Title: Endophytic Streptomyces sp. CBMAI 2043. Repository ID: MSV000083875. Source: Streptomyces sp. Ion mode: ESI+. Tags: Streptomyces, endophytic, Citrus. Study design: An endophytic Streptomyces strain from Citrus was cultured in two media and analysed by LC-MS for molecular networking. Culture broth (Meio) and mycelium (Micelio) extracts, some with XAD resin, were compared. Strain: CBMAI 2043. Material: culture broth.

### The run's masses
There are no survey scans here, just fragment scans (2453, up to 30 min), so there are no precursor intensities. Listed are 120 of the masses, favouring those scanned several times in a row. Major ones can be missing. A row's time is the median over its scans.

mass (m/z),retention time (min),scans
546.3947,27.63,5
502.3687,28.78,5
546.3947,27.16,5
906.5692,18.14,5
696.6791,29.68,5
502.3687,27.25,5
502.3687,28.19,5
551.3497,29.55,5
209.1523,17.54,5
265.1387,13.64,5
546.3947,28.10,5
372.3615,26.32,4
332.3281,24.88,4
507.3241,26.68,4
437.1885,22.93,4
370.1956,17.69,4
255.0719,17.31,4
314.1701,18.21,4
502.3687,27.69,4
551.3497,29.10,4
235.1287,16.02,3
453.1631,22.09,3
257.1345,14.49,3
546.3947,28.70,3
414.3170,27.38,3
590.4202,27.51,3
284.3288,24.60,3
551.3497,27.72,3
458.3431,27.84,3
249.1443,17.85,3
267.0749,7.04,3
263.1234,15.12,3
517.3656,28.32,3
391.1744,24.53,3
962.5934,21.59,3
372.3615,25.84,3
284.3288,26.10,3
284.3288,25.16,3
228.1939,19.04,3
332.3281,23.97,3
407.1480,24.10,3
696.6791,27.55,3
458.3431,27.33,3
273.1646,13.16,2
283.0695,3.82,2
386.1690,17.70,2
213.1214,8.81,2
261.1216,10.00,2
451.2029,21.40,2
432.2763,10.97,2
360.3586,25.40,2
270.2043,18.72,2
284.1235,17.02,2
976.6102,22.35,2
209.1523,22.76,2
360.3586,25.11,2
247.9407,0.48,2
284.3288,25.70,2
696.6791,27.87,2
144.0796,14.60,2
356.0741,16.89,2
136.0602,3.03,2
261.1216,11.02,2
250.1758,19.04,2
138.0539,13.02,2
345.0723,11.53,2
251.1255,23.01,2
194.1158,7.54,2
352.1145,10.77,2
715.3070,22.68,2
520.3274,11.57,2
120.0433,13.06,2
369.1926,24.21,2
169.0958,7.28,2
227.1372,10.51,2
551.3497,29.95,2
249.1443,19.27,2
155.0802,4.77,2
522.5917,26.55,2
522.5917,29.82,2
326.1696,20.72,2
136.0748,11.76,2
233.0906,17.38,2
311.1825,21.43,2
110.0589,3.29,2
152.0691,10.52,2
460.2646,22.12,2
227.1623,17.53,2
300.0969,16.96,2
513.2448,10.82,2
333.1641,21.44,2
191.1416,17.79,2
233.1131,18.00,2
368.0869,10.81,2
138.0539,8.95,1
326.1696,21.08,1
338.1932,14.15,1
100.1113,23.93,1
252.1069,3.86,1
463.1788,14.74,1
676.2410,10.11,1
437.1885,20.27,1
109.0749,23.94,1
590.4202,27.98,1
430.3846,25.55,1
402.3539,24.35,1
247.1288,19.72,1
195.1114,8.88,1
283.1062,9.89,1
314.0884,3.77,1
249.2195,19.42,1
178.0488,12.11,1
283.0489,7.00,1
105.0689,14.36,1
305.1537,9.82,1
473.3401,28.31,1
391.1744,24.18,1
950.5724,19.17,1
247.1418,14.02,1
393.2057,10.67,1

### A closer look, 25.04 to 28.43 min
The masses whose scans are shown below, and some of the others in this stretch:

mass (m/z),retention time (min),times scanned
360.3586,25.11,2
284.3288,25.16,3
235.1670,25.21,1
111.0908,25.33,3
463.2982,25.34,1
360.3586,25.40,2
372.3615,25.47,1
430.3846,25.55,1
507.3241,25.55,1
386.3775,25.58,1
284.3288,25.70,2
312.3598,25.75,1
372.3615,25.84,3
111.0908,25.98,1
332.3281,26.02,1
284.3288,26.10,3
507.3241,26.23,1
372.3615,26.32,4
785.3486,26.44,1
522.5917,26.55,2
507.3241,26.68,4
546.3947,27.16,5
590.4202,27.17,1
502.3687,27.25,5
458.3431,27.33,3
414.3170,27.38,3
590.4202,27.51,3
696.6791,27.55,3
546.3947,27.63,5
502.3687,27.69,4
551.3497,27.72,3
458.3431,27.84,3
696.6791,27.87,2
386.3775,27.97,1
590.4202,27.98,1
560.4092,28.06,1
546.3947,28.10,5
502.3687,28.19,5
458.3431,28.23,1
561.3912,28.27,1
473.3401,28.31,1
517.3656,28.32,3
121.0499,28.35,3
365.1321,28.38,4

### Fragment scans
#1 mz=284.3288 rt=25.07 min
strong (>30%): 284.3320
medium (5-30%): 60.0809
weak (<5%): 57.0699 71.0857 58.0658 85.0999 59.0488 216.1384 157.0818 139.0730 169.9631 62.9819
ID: Likely formula C19H42N ([M]+, ion C19H42N+). Confidence 0.99. Class: Organonitrogen compounds.
Candidates for C19H42N [M]+, with the chance of each:
cetrimonium, CCCCCCCCCCCCCCCC[N+](C)(C)C 0.17
none of these 0.83
Fragment ions:
m/z 284.3320 C19H42N+ precursor
m/z 71.0857 C5H11+
m/z 60.0809 C3H10N+
m/z 58.0658 C3H8N+
m/z 57.0699 C4H9+

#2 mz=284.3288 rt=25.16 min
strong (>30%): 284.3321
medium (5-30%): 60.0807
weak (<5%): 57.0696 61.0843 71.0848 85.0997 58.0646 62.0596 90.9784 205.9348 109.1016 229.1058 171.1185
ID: Likely formula C19H42N ([M]+, ion C19H42N+). Confidence 0.98. Class: Organonitrogen compounds.
Candidates for C19H42N [M]+, with the chance of each:
cetrimonium, CCCCCCCCCCCCCCCC[N+](C)(C)C 0.17
none of these 0.83
Fragment ions:
m/z 284.3321 C19H42N+ precursor
m/z 71.0848 C5H11+
m/z 60.0807 C3H10N+
m/z 58.0646 C3H8N+
m/z 57.0696 C4H9+

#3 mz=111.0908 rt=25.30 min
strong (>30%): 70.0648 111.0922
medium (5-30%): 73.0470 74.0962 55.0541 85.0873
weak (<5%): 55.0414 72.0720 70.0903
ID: Composition C6H11N2+; not identified further. Confidence 1.00.
Fragment ions:
m/z 111.0922 C6H11N2+ precursor
m/z 70.0648 C4H8N+ loss of C2H3N
m/z 55.0541 C4H7+ loss of C2H4N2

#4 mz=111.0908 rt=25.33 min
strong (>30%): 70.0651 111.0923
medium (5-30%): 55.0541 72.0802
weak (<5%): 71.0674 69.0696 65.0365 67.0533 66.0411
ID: Composition C6H11N2+; not identified further. Confidence 1.00.
Fragment ions:
m/z 111.0923 C6H11N2+ precursor
m/z 72.0802 C4H10N+ loss of C2HN
m/z 70.0651 C4H8N+ loss of C2H3N
m/z 69.0696 C5H9+ loss of CH2N2
m/z 55.0541 C4H7+ loss of C2H4N2

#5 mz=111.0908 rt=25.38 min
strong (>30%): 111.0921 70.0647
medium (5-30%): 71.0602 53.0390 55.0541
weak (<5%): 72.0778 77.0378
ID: Composition C6H11N2+; not identified further. Confidence 1.00.
Fragment ions:
m/z 111.0921 C6H11N2+ precursor
m/z 71.0602 C3H7N2+ loss of C3H4
m/z 70.0647 C4H8N+ loss of C2H3N
m/z 55.0541 C4H7+ loss of C2H4N2
m/z 53.0390 C4H5+ loss of C2H6N2

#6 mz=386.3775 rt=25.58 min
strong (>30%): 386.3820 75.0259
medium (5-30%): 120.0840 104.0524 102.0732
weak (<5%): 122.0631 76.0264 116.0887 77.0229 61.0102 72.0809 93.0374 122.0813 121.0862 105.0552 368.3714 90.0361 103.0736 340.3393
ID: Ranked ion formulas (unconfirmed): C24H52NS+, score 0.08.

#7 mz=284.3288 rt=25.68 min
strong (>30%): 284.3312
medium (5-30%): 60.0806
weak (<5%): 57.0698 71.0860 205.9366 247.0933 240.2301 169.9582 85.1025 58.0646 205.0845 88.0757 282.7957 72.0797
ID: Likely formula C19H42N ([M]+, ion C19H42N+). Confidence 0.98. Class: Organonitrogen compounds.
Candidates for C19H42N [M]+, with the chance of each:
cetrimonium, CCCCCCCCCCCCCCCC[N+](C)(C)C 0.17
none of these 0.83
Fragment ions:
m/z 284.3312 C19H42N+ precursor
m/z 71.0860 C5H11+
m/z 60.0806 C3H10N+
m/z 57.0698 C4H9+

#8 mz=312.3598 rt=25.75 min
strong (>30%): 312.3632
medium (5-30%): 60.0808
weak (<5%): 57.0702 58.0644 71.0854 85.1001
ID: Composition C21H46N+; not identified further. Confidence 1.00. Class: Organonitrogen compounds.
Fragment ions:
m/z 312.3632 C21H46N+ precursor
m/z 71.0854 C5H11+
m/z 60.0808 C3H10N+
m/z 58.0644 C3H8N+
m/z 57.0702 C4H9+

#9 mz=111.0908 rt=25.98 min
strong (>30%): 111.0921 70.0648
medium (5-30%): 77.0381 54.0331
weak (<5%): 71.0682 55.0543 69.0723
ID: Composition C6H11N2+; not identified further. Confidence 1.00.
Fragment ions:
m/z 111.0921 C6H11N2+ precursor
m/z 70.0648 C4H8N+ loss of C2H3N
m/z 55.0543 C4H7+ loss of C2H4N2
m/z 54.0331 C3H4N+ loss of C3H7N

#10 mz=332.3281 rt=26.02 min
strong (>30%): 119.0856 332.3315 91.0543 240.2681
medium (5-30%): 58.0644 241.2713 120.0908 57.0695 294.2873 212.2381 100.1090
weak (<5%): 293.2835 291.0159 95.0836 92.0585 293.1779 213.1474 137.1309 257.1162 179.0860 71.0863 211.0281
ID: Tentative composition C23H42N+. Confidence 0.79.
Candidates for C23H42N [M]+, with the chance of each:
dodecyl-[(4-ethylphenyl)methyl]-dimethylazanium, CCCCCCCCCCCC[N+](C)(C)Cc1ccc(CC)cc1 0.27
Benzyl-dimethyl-tetradecylammonium, CCCCCCCCCCCCCC[N+](C)(C)Cc1ccccc1 0.08
dodecyl-dimethyl-(1-phenylpropan-2-yl)azanium, CCCCCCCCCCCC[N+](C)(C)C(C)Cc1ccccc1 0.06
none of these 0.59
Fragment ions:
m/z 332.3315 C23H42N+ precursor
m/z 240.2681 C16H34N+ loss of C7H8
m/z 212.2381 C14H30N+
m/z 119.0856 C9H11+
m/z 91.0543 C7H7+
m/z 58.0644 C3H8N+
m/z 57.0695 C4H9+

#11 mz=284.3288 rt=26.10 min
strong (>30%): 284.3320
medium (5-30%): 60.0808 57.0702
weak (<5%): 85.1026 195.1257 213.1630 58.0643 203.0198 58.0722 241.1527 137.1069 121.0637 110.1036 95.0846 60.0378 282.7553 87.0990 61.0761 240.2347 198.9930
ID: Composition C19H42N+; not identified further. Confidence 1.00. Class: Organonitrogen compounds.
Fragment ions:
m/z 284.3320 C19H42N+ precursor
m/z 60.0808 C3H10N+
m/z 58.0643 C3H8N+
m/z 57.0702 C4H9+

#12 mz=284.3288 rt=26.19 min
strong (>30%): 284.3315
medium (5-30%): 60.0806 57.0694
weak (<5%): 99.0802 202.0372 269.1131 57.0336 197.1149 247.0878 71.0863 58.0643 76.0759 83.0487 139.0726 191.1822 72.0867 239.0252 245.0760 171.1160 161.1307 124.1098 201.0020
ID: Composition C19H42N+; not identified further. Confidence 1.00. Class: Organonitrogen compounds.
Fragment ions:
m/z 284.3315 C19H42N+ precursor
m/z 71.0863 C5H11+
m/z 60.0806 C3H10N+
m/z 58.0643 C3H8N+
m/z 57.0694 C4H9+

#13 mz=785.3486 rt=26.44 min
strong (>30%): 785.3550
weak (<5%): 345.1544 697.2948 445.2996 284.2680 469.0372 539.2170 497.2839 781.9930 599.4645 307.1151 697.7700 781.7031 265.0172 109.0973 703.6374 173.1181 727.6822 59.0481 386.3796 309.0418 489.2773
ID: Tentative composition C36H58NaO17+. A better scan would help confirm this.

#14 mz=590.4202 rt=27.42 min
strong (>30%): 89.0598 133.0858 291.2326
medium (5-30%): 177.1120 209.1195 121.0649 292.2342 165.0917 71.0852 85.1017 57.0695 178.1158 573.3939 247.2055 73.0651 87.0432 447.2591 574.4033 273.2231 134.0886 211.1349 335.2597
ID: Composition C31H60NO9+; not identified further. Confidence 1.00. Class: Phenol ethers.
Fragment ions:
m/z 447.2591 C22H39O9+
m/z 291.2326 C19H31O2+
m/z 247.2055 C17H27O+
m/z 209.1195 C15H15N+•
m/z 165.0917 C10H13O2+
m/z 121.0649 C8H9O+
m/z 87.0432 C4H7O2+
m/z 85.1017 C6H13+
m/z 73.0651 C4H9O+
m/z 71.0852 C5H11+
m/z 57.0695 C4H9+

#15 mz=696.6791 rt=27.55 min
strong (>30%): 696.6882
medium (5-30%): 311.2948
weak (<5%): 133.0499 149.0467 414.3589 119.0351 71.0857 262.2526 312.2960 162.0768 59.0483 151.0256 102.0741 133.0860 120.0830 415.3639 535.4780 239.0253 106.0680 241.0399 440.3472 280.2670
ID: Low-mass fragments fit 71.0857 C5H11+.

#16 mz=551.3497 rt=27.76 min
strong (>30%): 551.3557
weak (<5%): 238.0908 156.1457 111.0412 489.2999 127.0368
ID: Composition C29H52NaO8+; not identified further. Another ion of the same compound would help confirm this.

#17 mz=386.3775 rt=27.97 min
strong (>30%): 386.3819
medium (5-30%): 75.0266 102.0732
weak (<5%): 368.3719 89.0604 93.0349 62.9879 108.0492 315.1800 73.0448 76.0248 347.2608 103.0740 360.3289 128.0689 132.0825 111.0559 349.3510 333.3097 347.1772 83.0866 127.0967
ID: Precursor loses H2O to 368.3719. Low-mass fragments fit 89.0604 C4H9O2+.

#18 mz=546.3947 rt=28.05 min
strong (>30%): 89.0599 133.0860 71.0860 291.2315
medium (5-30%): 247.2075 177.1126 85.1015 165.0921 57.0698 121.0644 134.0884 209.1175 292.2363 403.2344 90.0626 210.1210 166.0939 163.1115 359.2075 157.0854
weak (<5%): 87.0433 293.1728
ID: [M+NH4]+ of C29H52O8; a weak lead is CCCCCCCCCc1ccc(OCCOCCOCCOCCOCCOCCOCCO)cc1 or something close to it. Confidence 0.52. Class: Benzene and substituted derivatives.
Candidates for C29H52O8 [M+NH4]+, with the chance of each:
CCCCCCCCCc1ccc(OCCOCCOCCOCCOCCOCCOCCO)cc1 0.22
CCCCCCC(C)(C)c1ccc(OCCOCCOCCOCCOCCOCCOCCO)cc1 0.18
none of these 0.60
Fragment ions:
m/z 403.2344 C20H35O8+
m/z 359.2075 C18H31O7+
m/z 291.2315 C19H31O2+
m/z 209.1175 C12H17O3+
m/z 165.0921 C10H13O2+
m/z 163.1115 C11H15O+
m/z 157.0854 C8H13O3+
m/z 121.0644 C8H9O+
m/z 87.0433 C4H7O2+
m/z 85.1015 C6H13+
m/z 71.0860 C5H11+
m/z 57.0698 C4H9+

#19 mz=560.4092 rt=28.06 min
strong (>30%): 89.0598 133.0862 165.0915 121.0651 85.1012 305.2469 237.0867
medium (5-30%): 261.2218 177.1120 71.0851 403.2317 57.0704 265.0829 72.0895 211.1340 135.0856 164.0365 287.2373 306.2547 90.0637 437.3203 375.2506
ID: Likely formula C30H54O8 ([M+NH4]+, ion C30H58NO8+). Confidence 0.94.
Fragment ions:
m/z 403.2317 C20H35O8+
m/z 305.2469 C20H33O2+
m/z 287.2373 C20H31O+
m/z 261.2218 C18H29O+
m/z 211.1340 C12H19O3+
m/z 165.0915 C10H13O2+
m/z 121.0651 C8H9O+
m/z 85.1012 C6H13+
m/z 71.0851 C5H11+
m/z 57.0704 C4H9+

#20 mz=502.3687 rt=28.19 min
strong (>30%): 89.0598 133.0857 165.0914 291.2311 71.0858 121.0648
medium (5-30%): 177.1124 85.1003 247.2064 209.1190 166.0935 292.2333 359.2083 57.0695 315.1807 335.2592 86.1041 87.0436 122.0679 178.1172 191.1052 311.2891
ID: [M+NH4]+ of C27H48O7; a weak lead is CCCCCCCCCc1ccc(OCCOCCOCCOCCOCCOCCO)cc1 or something close to it. Confidence 0.52. Class: Phenol ethers.
Candidates for C27H48O7 [M+NH4]+, with the chance of each:
CCCCCCCCCc1ccc(OCCOCCOCCOCCOCCOCCO)cc1 0.41
CCCCCCC(C)(C)c1ccc(OCCOCCOCCOCCOCCOCCO)cc1 0.15
CCCCCCCCCc1ccccc1OCCOCCOCCOCCOCCOCCO 0.05
none of these 0.39
Fragment ions:
m/z 359.2083 C18H31O7+
m/z 315.1807 C16H27O6+
m/z 247.2064 C17H27O+
m/z 165.0914 C10H13O2+
m/z 121.0648 C8H9O+
m/z 87.0436 C4H7O2+
m/z 85.1003 C6H13+
m/z 71.0858 C5H11+
m/z 57.0695 C4H9+

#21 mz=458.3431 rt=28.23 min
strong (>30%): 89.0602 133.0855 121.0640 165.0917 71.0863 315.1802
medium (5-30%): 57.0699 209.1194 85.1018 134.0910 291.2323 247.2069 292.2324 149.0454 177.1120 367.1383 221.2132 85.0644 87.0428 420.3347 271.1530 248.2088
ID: Composition C25H48NO6+; not identified further. Confidence 1.00. Class: Benzene and substituted derivatives.
Fragment ions:
m/z 315.1802 C16H27O6+
m/z 271.1530 C14H23O5+
m/z 247.2069 C17H27O+
m/z 209.1194 C15H15N+•
m/z 165.0917 C10H13O2+
m/z 149.0454 C5H9O5+
m/z 121.0640 C8H9O+
m/z 85.1018 C6H13+
m/z 85.0644 C5H9O+
m/z 71.0863 C5H11+
m/z 57.0699 C4H9+

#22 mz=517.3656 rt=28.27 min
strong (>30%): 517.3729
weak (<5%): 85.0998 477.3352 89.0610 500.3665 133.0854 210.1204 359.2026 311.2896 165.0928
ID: Tentative composition C26H54NaO8+.

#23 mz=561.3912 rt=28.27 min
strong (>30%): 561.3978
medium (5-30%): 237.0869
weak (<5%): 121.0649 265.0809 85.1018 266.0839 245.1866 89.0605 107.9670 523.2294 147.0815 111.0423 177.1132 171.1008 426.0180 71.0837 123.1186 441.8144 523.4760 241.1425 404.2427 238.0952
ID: Tentative composition C28H58NaO9+. Another ion of the same compound would help confirm this.

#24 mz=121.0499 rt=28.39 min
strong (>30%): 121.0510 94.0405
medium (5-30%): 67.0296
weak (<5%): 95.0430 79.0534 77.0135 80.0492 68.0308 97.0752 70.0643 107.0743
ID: [M+H]+ of C5H4N4; best candidate, uncertain: Purine, c1ncc2nc[nH]c2n1. Confidence 0.69.
Candidates for C5H4N4 [M+H]+, with the chance of each:
Purine, c1ncc2nc[nH]c2n1 0.69
2,4,7,8-tetrazabicyclo[4.2.1]nona-1(8),2,4,6(9)-tetraene, C1=NC=Nc2cc1[nH]n2 0.03
none of these 0.28
Fragment ions:
m/z 121.0510 C5H5N4+ precursor
m/z 94.0405 C4H4N3+ loss of HCN
m/z 67.0296 C3H3N2+ loss of C2H2N2

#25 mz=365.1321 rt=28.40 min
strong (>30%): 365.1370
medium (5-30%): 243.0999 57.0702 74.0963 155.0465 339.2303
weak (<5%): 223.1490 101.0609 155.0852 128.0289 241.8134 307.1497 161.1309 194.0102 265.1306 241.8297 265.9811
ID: Tentative composition C20H22NaO5+. Confidence 0.64.
Fragment ions:
m/z 365.1370 C20H22NaO5+ precursor
m/z 243.0999 C13H16NaO3+
m/z 223.1490 C17H19+
m/z 155.0852 C12H11+
m/z 155.0465 C9H8NaO+
m/z 57.0702 C4H9+

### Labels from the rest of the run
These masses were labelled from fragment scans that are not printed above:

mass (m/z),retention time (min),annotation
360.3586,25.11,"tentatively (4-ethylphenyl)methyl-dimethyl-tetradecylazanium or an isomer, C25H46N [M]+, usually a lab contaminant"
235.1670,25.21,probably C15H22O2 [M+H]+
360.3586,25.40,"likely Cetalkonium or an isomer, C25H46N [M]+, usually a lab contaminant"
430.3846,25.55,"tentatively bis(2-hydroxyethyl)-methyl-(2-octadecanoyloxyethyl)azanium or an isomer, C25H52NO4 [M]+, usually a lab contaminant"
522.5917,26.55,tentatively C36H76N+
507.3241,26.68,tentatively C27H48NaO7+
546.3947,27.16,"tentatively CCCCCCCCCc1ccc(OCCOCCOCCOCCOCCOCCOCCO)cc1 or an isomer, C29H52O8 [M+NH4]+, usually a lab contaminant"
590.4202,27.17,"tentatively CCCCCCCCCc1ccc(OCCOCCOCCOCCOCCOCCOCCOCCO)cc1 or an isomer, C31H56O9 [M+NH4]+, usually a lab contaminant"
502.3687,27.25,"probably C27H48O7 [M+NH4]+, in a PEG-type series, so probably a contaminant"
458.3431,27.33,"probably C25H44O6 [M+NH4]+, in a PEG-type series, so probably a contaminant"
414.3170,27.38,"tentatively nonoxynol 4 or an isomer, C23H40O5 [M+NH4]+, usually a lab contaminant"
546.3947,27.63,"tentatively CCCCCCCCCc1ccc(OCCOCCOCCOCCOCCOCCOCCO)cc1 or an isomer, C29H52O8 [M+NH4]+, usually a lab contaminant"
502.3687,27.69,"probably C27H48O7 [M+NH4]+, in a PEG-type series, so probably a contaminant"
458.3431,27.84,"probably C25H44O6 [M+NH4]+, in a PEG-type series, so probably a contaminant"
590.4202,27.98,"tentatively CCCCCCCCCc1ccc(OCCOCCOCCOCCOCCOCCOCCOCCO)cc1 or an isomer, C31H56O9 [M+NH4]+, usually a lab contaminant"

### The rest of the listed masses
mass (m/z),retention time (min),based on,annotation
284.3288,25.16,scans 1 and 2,probably C19H42N [M]+
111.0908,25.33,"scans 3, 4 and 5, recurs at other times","C6H11N2+ (perhaps background, or a peak's tail)"
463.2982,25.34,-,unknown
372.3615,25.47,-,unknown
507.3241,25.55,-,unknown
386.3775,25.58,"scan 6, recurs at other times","unknown (perhaps background, or a peak's tail)"
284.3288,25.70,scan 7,probably C19H42N [M]+
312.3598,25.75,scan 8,C21H46N+
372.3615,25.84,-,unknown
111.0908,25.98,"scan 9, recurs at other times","C6H11N2+ (perhaps background, or a peak's tail)"
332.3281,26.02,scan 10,tentatively C23H42N+
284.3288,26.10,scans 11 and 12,C19H42N+
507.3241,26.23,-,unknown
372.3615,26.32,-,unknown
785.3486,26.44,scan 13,tentatively C36H58NaO17+
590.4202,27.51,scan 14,"C31H60NO9+, in a PEG-type series, so probably a contaminant"
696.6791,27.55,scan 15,unknown
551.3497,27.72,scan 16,probably C29H52NaO8+
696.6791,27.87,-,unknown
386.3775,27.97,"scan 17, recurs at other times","unknown (perhaps background, or a peak's tail)"
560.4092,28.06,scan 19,probably C30H54O8 [M+NH4]+
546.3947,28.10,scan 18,"tentatively CCCCCCCCCc1ccc(OCCOCCOCCOCCOCCOCCOCCO)cc1 or an isomer, C29H52O8 [M+NH4]+, usually a lab contaminant"
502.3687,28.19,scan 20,"tentatively CCCCCCCCCc1ccc(OCCOCCOCCOCCOCCOCCO)cc1 or an isomer, C27H48O7 [M+NH4]+, usually a lab contaminant"
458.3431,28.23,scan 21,"C25H48NO6+, in a PEG-type series, so probably a contaminant"
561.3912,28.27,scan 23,tentatively C28H58NaO9+
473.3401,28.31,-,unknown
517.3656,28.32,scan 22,tentatively C26H54NaO8+
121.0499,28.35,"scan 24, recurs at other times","tentatively Purine, C5H4N4 [M+H]+ (perhaps background, or a peak's tail)"
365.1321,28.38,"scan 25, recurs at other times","tentatively C20H22NaO5+ (perhaps background, or a peak's tail)"